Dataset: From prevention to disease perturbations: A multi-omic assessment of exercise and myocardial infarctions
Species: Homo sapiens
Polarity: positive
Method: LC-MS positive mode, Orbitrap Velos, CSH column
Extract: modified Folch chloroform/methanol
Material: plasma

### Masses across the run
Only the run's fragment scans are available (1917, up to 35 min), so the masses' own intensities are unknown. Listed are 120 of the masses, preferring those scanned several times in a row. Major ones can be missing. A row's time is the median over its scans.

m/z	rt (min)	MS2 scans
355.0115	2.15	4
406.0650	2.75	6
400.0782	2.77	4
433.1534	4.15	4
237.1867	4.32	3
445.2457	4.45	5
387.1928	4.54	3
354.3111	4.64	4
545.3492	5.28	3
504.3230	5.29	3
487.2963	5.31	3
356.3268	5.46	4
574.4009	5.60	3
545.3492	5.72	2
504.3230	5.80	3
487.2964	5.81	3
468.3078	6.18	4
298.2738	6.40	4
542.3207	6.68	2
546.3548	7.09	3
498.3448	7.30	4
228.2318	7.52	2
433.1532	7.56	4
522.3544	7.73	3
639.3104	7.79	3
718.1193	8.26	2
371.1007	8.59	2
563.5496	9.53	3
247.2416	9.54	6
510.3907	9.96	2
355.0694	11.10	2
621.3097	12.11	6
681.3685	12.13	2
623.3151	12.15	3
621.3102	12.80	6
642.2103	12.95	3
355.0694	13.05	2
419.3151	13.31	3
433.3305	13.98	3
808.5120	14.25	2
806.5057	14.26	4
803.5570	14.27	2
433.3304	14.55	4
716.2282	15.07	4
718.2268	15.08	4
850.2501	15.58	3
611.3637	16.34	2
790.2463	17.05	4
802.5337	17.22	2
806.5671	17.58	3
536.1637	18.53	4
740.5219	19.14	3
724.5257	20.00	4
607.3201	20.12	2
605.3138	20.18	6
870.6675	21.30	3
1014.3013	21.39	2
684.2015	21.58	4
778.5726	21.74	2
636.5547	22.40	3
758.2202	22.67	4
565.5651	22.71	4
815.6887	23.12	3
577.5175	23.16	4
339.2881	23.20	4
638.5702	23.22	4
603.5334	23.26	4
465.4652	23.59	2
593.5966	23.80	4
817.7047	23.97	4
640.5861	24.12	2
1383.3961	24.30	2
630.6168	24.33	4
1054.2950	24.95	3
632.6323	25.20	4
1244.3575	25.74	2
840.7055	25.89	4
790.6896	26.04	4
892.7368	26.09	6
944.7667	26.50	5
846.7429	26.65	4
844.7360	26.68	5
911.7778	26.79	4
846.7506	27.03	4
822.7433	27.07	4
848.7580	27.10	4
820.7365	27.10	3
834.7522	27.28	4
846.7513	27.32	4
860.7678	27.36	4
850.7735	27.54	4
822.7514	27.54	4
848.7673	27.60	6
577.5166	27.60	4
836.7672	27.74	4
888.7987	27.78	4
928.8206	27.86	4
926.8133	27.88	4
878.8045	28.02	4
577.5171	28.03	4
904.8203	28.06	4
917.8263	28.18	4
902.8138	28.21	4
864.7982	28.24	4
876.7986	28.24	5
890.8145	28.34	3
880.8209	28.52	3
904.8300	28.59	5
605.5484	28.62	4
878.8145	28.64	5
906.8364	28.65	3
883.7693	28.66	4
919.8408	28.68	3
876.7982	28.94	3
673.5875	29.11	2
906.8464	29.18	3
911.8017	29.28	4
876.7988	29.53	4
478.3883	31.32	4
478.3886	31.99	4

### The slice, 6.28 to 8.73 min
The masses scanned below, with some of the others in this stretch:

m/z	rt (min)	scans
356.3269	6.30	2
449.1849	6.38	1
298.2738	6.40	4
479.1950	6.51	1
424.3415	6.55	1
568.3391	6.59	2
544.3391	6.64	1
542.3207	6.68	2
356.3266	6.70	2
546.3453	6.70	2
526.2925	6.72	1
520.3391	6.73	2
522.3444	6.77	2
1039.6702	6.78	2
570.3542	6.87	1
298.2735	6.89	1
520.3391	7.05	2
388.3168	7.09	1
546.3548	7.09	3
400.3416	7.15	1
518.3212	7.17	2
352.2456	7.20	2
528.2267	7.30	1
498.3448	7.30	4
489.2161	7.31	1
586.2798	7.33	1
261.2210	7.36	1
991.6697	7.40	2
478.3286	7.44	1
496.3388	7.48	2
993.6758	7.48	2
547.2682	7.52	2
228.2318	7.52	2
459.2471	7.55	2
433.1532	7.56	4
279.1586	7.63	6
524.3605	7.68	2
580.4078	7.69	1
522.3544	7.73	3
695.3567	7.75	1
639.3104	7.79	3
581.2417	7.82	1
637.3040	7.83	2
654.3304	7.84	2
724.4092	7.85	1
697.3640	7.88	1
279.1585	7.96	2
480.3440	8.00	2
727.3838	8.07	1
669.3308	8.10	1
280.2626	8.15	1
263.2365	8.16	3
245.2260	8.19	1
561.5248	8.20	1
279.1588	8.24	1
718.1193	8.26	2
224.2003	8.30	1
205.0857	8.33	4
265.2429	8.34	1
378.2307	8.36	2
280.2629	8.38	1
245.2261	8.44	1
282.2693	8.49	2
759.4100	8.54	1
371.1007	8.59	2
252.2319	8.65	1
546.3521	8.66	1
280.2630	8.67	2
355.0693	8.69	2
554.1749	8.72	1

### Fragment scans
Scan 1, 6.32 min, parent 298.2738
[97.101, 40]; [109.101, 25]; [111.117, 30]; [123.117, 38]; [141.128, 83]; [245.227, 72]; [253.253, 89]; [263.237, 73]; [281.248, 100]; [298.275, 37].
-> Ion formula C18H36NO2+; adduct and structure open.
Peaks: 298.275: C18H36NO2+ precursor; 281.248: C18H33O2+ (loss of NH3); 263.237: C18H31O+ (loss of H2O + NH3); 253.253: C17H33O+ (loss of CH3NO); 245.227: C18H29+ (loss of 2 H2O + NH3); 141.128: C9H17O+; 123.117: C9H15+; 111.117: C8H15+; 109.101: C8H13+; 97.101: C7H13+

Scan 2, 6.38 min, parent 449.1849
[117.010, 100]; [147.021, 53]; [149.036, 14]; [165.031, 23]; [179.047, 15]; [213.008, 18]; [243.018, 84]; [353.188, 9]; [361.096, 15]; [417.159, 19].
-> Best ion formula, uncertain: C20H35O7P2+.
Peaks: 417.159: C19H31O6P2+ (loss of CH4O); 361.096: C15H23O6P2+ (loss of C5H12O); 353.188: C19H30O4P+ (loss of CH5O3P); 243.018: C6H13O6P2+; 213.008: C5H11O5P2+; 179.047: C6H12O4P+; 165.031: C5H10O4P+; 149.036: C5H10O3P+; 147.021: C5H8O3P+

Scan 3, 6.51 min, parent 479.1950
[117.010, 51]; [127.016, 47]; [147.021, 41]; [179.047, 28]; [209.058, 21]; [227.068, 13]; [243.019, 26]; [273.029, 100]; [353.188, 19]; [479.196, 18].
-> Ion C21H37O8P2+, likely [M+H]+ of C21H36O8P2; structure open.
Peaks: 479.196: C21H37O8P2+ precursor; 353.188: C19H30O4P+; 273.029: C7H15O7P2+; 243.019: C6H13O6P2+; 209.058: C7H14O5P+; 179.047: C6H12O4P+; 147.021: C5H8O3P+; 127.016: C2H8O4P+
Structure candidates for C21H36O8P2 [M+H]+, most likely first: COP(=O)(OC)OCC1(CO)COP(Oc2ccc(C(C)(C)C)cc2C(C)(C)C)OC1 (in silico), p=0.13; not listed, p=0.87

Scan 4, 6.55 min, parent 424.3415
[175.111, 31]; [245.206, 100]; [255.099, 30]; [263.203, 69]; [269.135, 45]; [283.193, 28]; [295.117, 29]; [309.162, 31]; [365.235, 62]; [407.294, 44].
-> Best ion formula, uncertain: C25H46NO4+.

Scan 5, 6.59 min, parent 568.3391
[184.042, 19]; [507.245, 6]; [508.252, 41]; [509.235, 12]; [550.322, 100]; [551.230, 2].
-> Ion formula C30H51NO7P+; adduct and structure open. A better scan would help confirm this.

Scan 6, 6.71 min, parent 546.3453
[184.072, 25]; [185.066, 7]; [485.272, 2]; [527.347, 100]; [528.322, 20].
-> Best ion formula, uncertain: C28H51NO7P+. What was isolated is the M+2 isotope of that ion.

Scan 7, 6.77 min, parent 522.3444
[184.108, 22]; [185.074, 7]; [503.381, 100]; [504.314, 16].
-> Best ion formula, uncertain: C26H51NO7P+. What was isolated is the M+2 isotope of that ion.

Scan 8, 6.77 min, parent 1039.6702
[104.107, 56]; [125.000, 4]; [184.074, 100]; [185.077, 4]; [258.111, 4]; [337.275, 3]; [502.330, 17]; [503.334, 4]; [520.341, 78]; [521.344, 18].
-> Best ion formula, uncertain: C52H101N2O14P2+. Class: Glycerophospholipids.
Peaks: 184.074: C5H15NO4P+; 104.107: C5H14NO+

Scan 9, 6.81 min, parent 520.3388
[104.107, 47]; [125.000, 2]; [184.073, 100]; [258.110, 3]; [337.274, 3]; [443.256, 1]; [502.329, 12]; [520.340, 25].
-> Lipid: LPC 18:2 (C26H50NO7P, [M+H]+).
Peaks: 520.340: C26H51NO7P+ precursor; 502.329: C26H49NO6P+ (loss of H2O); 184.073: C5H15NO4P+; 104.107: C5H14NO+

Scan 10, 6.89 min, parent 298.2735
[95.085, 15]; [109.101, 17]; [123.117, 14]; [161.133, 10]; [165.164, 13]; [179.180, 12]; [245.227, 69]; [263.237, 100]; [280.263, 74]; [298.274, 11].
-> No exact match. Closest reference: FA 18:2 ([M+H]+ 281.2475), shifted by +17.0265 (+H3N). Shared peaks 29, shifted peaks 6. That gives C18H36NO2+. The formula is firmer than the structure.
Peaks: 298.274: C18H36NO2+ precursor; 280.263: C18H34NO+ (loss of H2O); 263.237: C18H31O+ (loss of H2O + NH3); 245.227: C18H29+ (loss of 2 H2O + NH3); 179.180: C13H23+; 165.164: C12H21+; 161.133: C12H17+; 123.117: C9H15+; 109.101: C8H13+; 95.085: C7H11+

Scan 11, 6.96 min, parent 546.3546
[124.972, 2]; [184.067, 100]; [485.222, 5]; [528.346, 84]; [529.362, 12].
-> Best ion formula, uncertain: C28H53NO7P+. Some main peaks are unassigned, so the spectrum may be mixed.

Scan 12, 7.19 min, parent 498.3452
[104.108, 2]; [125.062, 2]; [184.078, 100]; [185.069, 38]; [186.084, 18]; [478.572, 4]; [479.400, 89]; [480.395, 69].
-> Best ion formula, uncertain: C24H51NO7P+. What was isolated is the M+2 isotope of that ion.

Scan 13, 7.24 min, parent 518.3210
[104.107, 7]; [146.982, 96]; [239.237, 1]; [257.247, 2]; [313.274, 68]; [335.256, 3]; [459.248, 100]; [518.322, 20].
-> A weak lead: LPC 16:0, C24H50NO7P, [M+Na]+.
Peaks: 518.322: C24H50NNaO7P+ precursor; 459.248: C21H41NaO7P+ (loss of C3H9N); 313.274: C19H37O3+; 146.982: C2H5NaO4P+; 104.107: C5H14NO+

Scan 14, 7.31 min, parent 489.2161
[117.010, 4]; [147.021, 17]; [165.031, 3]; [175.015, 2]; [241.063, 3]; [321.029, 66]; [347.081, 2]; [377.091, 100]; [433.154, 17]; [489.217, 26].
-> Mass differences fit C4H8 to 433.154. Formula candidates: C23H39O7P2+, score 0.34.

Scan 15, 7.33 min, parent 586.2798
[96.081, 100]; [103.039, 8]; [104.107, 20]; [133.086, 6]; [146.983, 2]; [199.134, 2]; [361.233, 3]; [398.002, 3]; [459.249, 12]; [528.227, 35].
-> Low-mass fragments fit 133.086 C6H13O3+, 104.107 C5H14NO+, 103.039 C4H7O3+, 96.081 C6H10N+. Possible markers: 104.107 (choline).

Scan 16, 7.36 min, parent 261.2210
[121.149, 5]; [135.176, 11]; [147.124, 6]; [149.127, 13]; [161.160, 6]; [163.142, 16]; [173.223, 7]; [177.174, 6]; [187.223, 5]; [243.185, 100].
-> Best ion formula, uncertain: C18H29O+. This ion alone may not settle the call. Some main peaks are unassigned, so the spectrum may be mixed.

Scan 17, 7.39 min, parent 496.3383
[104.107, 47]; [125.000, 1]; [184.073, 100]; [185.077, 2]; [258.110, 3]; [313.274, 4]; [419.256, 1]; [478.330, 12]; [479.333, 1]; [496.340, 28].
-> [M+H]+ of LPC 16:0, C24H50NO7P (rule-based lipid annotation).
Peaks: 496.340: C24H51NO7P+ precursor; 478.330: C24H49NO6P+ (loss of H2O); 313.274: C19H37O3+; 184.073: C5H15NO4P+; 104.107: C5H14NO+

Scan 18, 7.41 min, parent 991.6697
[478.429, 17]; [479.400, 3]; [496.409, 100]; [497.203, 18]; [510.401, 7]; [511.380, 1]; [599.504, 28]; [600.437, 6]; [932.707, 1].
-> Appears at about the same time as scan 17, and together they fit one molecule, C24H50NO7P, as [M+H]+ there and [2M+H]+ here. So this ion is probably C48H101N2O14P2+.
Peaks: 599.504: C31H73N2O4P2+

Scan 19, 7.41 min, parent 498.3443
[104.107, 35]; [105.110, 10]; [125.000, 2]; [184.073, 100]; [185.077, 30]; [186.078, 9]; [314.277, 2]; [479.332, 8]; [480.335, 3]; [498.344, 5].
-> Best ion formula, uncertain: C24H51NO7P+. What was isolated is the M+2 isotope of that ion.

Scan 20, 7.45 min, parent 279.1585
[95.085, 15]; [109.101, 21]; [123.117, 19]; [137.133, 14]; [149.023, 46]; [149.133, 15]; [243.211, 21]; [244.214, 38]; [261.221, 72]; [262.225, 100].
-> Ion C16H23O4+, likely [M+H]+ of C16H22O4; structure open.

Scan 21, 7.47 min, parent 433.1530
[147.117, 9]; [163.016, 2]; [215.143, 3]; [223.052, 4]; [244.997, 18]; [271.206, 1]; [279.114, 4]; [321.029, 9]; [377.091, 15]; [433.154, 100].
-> Mass differences fit C4H8 to 377.091. Low-mass fragments fit 147.117 C11H15+. Formula candidates: C19H31O7P2+, score 0.41; C24H27NaO4P+, score 0.08.

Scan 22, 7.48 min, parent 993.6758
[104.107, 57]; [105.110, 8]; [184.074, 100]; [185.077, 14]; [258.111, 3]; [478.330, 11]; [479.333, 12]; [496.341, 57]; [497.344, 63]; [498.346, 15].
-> Best ion formula, uncertain: C48H101N2O14P2+. What was isolated is the M+2 isotope of that ion.

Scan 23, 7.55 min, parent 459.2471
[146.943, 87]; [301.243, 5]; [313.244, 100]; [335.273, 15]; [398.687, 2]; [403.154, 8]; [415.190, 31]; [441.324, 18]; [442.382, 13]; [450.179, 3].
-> Best ion formula, uncertain: C21H41NaO7P+. A better scan would help confirm this.

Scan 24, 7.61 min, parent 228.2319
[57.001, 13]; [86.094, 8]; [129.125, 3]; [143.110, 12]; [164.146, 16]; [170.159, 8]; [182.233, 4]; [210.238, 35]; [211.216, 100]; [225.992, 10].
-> Best ion formula, uncertain: C14H30NO+. Some main peaks are unassigned, so the spectrum may be mixed.

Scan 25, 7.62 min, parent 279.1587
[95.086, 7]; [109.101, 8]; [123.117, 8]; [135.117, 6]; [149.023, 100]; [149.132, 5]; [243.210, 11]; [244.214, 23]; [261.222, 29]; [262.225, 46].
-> Ion C16H23O4+, likely [M+H]+ of C16H22O4; structure open.

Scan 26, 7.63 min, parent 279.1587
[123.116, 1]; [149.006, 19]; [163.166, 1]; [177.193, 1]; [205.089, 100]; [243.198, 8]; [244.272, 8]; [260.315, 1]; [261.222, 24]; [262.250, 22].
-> Best ion formula, uncertain: C16H23O4+. Some main peaks are unassigned, so the spectrum may be mixed.

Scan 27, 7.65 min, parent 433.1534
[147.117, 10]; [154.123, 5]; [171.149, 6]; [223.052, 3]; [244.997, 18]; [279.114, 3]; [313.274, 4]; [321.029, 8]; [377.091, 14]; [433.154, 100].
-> Mass differences fit C4H8 to 377.091. Low-mass fragments fit 171.149 C9H19N2O+, 154.123 C9H16NO+, 147.117 C11H15+.

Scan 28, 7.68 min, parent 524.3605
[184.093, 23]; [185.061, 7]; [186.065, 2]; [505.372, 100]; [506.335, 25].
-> Ion formula C26H53NO7P+; adduct and structure open. What was isolated is the M+2 isotope of that ion.

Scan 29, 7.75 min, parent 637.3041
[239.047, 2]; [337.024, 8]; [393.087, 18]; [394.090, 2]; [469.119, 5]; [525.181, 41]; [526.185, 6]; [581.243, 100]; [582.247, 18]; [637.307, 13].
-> Best ion formula, uncertain: C33H51O8P2+.
Peaks: 637.307: C33H51O8P2+ precursor; 581.243: C29H43O8P2+ (loss of C4H8); 525.181: C25H35O8P2+; 469.119: C21H27O8P2+; 393.087: C15H23O8P2+; 337.024: C11H15O8P2+
Structure candidates for C33H50O8P2 [M+H]+, most likely first: CC(C)(C)c1ccc(OP2(=O)OCC3(CO2)COP(=O)(Oc2ccc(C(C)(C)C)cc2C(C)(C)C)OC3)c(C(C)(C)C)c1, p=0.47; not listed, p=0.53

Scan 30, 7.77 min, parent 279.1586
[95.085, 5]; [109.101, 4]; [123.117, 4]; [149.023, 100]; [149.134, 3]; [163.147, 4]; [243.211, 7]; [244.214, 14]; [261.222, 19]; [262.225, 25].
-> [M+H]+ of C16H22O4; probably Dibutyl phthalate, CCCCOC(=O)c1ccccc1C(=O)OCCCC or a near isomer. A better scan would help confirm this.
Peaks: 149.023: C8H5O3+; 123.117: C9H15+; 95.085: C7H11+

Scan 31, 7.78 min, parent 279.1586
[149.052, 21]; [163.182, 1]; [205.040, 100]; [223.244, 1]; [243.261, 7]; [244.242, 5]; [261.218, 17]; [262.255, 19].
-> Best ion formula, uncertain: C16H23O4+. A better scan would help confirm this. Some main peaks are unassigned, so the spectrum may be mixed.

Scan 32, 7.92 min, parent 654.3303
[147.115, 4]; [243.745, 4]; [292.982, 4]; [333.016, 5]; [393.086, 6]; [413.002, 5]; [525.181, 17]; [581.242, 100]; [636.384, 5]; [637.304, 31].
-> Best ion formula, uncertain: C33H54NO8P2+.
Peaks: 637.304: C33H51O8P2+ (loss of NH3); 581.242: C29H43O8P2+ (loss of C4H11N); 525.181: C25H35O8P2+; 393.086: C15H23O8P2+
Structure candidates for C33H50O8P2 [M+NH4]+, most likely first: CC(C)(C)c1ccc(OP2(=O)OCC3(CO2)COP(=O)(Oc2ccc(C(C)(C)C)cc2C(C)(C)C)OC3)c(C(C)(C)C)c1, p=0.33; not listed, p=0.67

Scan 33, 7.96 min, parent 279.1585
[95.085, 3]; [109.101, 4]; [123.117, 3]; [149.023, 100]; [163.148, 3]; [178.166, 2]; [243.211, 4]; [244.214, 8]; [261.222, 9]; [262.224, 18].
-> Ion C16H23O4+, likely [M+H]+ of C16H22O4; structure open. Class: Benzene and substituted derivatives.
Peaks: 149.023: C8H5O3+

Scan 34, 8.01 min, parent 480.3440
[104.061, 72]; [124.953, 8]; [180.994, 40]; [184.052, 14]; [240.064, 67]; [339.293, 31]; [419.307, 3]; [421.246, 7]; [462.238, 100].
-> Best ion formula, uncertain: C24H51NO6P+. A better scan would help confirm this.

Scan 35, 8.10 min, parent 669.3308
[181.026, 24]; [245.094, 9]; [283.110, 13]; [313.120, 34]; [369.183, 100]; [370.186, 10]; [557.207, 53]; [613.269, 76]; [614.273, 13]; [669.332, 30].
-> Formula only (level 4): ion C36H42FN8O4+; adduct uncertain.
Peaks: 669.332: C36H42FN8O4+ precursor; 613.269: C32H34FN8O4+ (loss of C4H8); 557.207: C28H26FN8O4+

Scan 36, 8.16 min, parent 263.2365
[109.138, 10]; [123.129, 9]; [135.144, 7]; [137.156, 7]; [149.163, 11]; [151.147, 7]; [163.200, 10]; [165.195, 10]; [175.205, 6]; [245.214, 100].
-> Ion formula C18H31O+; adduct and structure open. A better scan would help confirm this. Some main peaks are unassigned, so the spectrum may be mixed.

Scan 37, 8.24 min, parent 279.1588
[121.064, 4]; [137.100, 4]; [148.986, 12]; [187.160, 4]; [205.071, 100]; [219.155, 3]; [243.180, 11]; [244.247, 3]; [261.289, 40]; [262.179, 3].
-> Ion formula C16H23O4+; adduct and structure open. A better scan would help confirm this. Some main peaks are unassigned, so the spectrum may be mixed.

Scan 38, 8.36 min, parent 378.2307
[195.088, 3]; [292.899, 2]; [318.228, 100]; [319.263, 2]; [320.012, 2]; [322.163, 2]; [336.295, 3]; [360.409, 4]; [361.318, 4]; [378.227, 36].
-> Formula candidates: C18H36NO5S+, score 0.09.

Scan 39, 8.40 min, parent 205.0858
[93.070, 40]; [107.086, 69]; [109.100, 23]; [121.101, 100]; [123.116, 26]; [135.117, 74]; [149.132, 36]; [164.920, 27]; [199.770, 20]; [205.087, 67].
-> Best ion formula, uncertain: C12H13O3+. A better scan would help confirm this.

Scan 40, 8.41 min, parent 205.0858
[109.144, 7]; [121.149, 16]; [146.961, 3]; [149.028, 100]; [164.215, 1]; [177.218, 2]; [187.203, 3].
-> Best ion formula, uncertain: C12H13O3+. Some main peaks are unassigned, so the spectrum may be mixed.

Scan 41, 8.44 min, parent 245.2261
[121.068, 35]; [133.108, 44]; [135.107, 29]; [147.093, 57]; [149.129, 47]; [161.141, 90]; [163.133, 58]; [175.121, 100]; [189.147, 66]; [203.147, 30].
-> Best ion formula, uncertain: C18H29+. This ion alone may not settle the call. Some main peaks are unassigned, so the spectrum may be mixed.

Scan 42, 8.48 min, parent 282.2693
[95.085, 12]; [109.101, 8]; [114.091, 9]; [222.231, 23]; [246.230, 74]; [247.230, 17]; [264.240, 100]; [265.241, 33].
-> Unknown.

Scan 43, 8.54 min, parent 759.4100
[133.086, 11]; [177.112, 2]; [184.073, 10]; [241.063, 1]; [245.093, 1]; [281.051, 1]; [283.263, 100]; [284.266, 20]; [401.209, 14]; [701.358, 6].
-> Low-mass fragments fit 133.086 C6H13O3+. Formula candidates: C33H63N2O17+, score 0.13.

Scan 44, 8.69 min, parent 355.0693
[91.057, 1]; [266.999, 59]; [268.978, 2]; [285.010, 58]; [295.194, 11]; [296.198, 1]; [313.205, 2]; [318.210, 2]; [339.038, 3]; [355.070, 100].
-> Likely siloxane background ion.

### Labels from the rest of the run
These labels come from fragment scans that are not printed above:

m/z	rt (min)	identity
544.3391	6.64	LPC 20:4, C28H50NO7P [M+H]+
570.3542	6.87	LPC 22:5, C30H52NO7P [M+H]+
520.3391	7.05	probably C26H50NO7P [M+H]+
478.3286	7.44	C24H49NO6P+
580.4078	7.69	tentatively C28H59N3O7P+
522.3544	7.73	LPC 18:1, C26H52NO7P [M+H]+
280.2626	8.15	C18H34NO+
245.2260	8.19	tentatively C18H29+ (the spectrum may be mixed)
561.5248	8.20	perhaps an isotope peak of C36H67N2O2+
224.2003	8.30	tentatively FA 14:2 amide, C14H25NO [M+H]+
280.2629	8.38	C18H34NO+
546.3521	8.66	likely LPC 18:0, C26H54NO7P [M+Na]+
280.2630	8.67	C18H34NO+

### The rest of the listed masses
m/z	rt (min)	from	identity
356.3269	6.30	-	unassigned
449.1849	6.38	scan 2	tentatively C20H35O7P2+
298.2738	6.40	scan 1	C18H36NO2+
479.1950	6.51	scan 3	probably C21H36O8P2 [M+H]+
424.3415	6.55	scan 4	tentatively C25H46NO4+
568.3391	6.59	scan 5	probably C30H51NO7P+
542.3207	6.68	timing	probably [M+Na]+ of the molecule that gives 520.3391 (LPC 18:2)
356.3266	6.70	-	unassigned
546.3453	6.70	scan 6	perhaps an isotope peak of C28H51NO7P+
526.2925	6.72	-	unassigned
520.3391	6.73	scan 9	LPC 18:2, C26H50NO7P [M+H]+
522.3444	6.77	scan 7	perhaps an isotope peak of C26H51NO7P+
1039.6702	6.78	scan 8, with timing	probably [2M+H]+ of the molecule that gives 520.3391 (LPC 18:2)
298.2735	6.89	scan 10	C18H36NO2+
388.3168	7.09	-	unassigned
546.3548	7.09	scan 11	tentatively C28H53NO7P+ (the spectrum may be mixed)
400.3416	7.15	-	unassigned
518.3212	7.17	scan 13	tentatively LPC 16:0, C24H50NO7P [M+Na]+
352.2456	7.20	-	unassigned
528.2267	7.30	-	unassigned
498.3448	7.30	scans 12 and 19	perhaps an isotope peak of C24H51NO7P+
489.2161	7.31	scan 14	unassigned
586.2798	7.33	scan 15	unassigned
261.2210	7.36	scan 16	tentatively C18H29O+ (the spectrum may be mixed)
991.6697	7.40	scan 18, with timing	probably [2M+H]+ of the molecule that gives 496.3388 (LPC 16:0)
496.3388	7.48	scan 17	LPC 16:0, C24H50NO7P [M+H]+
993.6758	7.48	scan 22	perhaps an isotope peak of C48H101N2O14P2+
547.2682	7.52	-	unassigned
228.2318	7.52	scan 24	tentatively C14H30NO+ (the spectrum may be mixed)
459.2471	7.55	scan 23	tentatively C21H41NaO7P+
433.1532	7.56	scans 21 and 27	unassigned
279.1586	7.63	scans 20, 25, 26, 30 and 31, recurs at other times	likely Dibutyl phthalate or an isomer, C16H22O4 [M+H]+, usually a lab contaminant (perhaps background, or a peak's tail)
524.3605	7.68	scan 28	perhaps an isotope peak of C26H53NO7P+
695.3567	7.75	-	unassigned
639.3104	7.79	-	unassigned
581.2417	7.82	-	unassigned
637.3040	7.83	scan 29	tentatively C33H51O8P2+
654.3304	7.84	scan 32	tentatively C33H54NO8P2+
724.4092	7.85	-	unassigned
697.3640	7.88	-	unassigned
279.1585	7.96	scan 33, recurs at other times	probably C16H22O4 [M+H]+ (perhaps background, or a peak's tail)
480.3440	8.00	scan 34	tentatively C24H51NO6P+
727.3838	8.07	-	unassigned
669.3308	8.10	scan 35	C36H42FN8O4+
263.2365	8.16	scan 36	probably C18H31O+ (the spectrum may be mixed)
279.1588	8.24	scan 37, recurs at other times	probably C16H23O4+ (the spectrum may be mixed) (perhaps background, or a peak's tail)
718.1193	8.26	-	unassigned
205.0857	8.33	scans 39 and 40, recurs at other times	tentatively C12H13O3+ (perhaps background, or a peak's tail)
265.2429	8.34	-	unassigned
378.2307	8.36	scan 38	unassigned
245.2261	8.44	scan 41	tentatively C18H29+ (the spectrum may be mixed)
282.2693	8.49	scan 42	unassigned
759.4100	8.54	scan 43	unassigned
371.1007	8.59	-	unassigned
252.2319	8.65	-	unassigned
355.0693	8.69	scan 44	probably a siloxane background ion
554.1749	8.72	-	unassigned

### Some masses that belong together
- At 6.73 min, 3 masses probably come from one molecule, LPC 18:2 (C26H50NO7P): 520.3391 [M+H]+, 542.3207 [M+Na]+ and 1039.6702 [2M+H]+.
- At 7.48 min, 2 masses probably come from one molecule, LPC 16:0 (C24H50NO7P): 496.3388 [M+H]+ and 991.6697 [2M+H]+.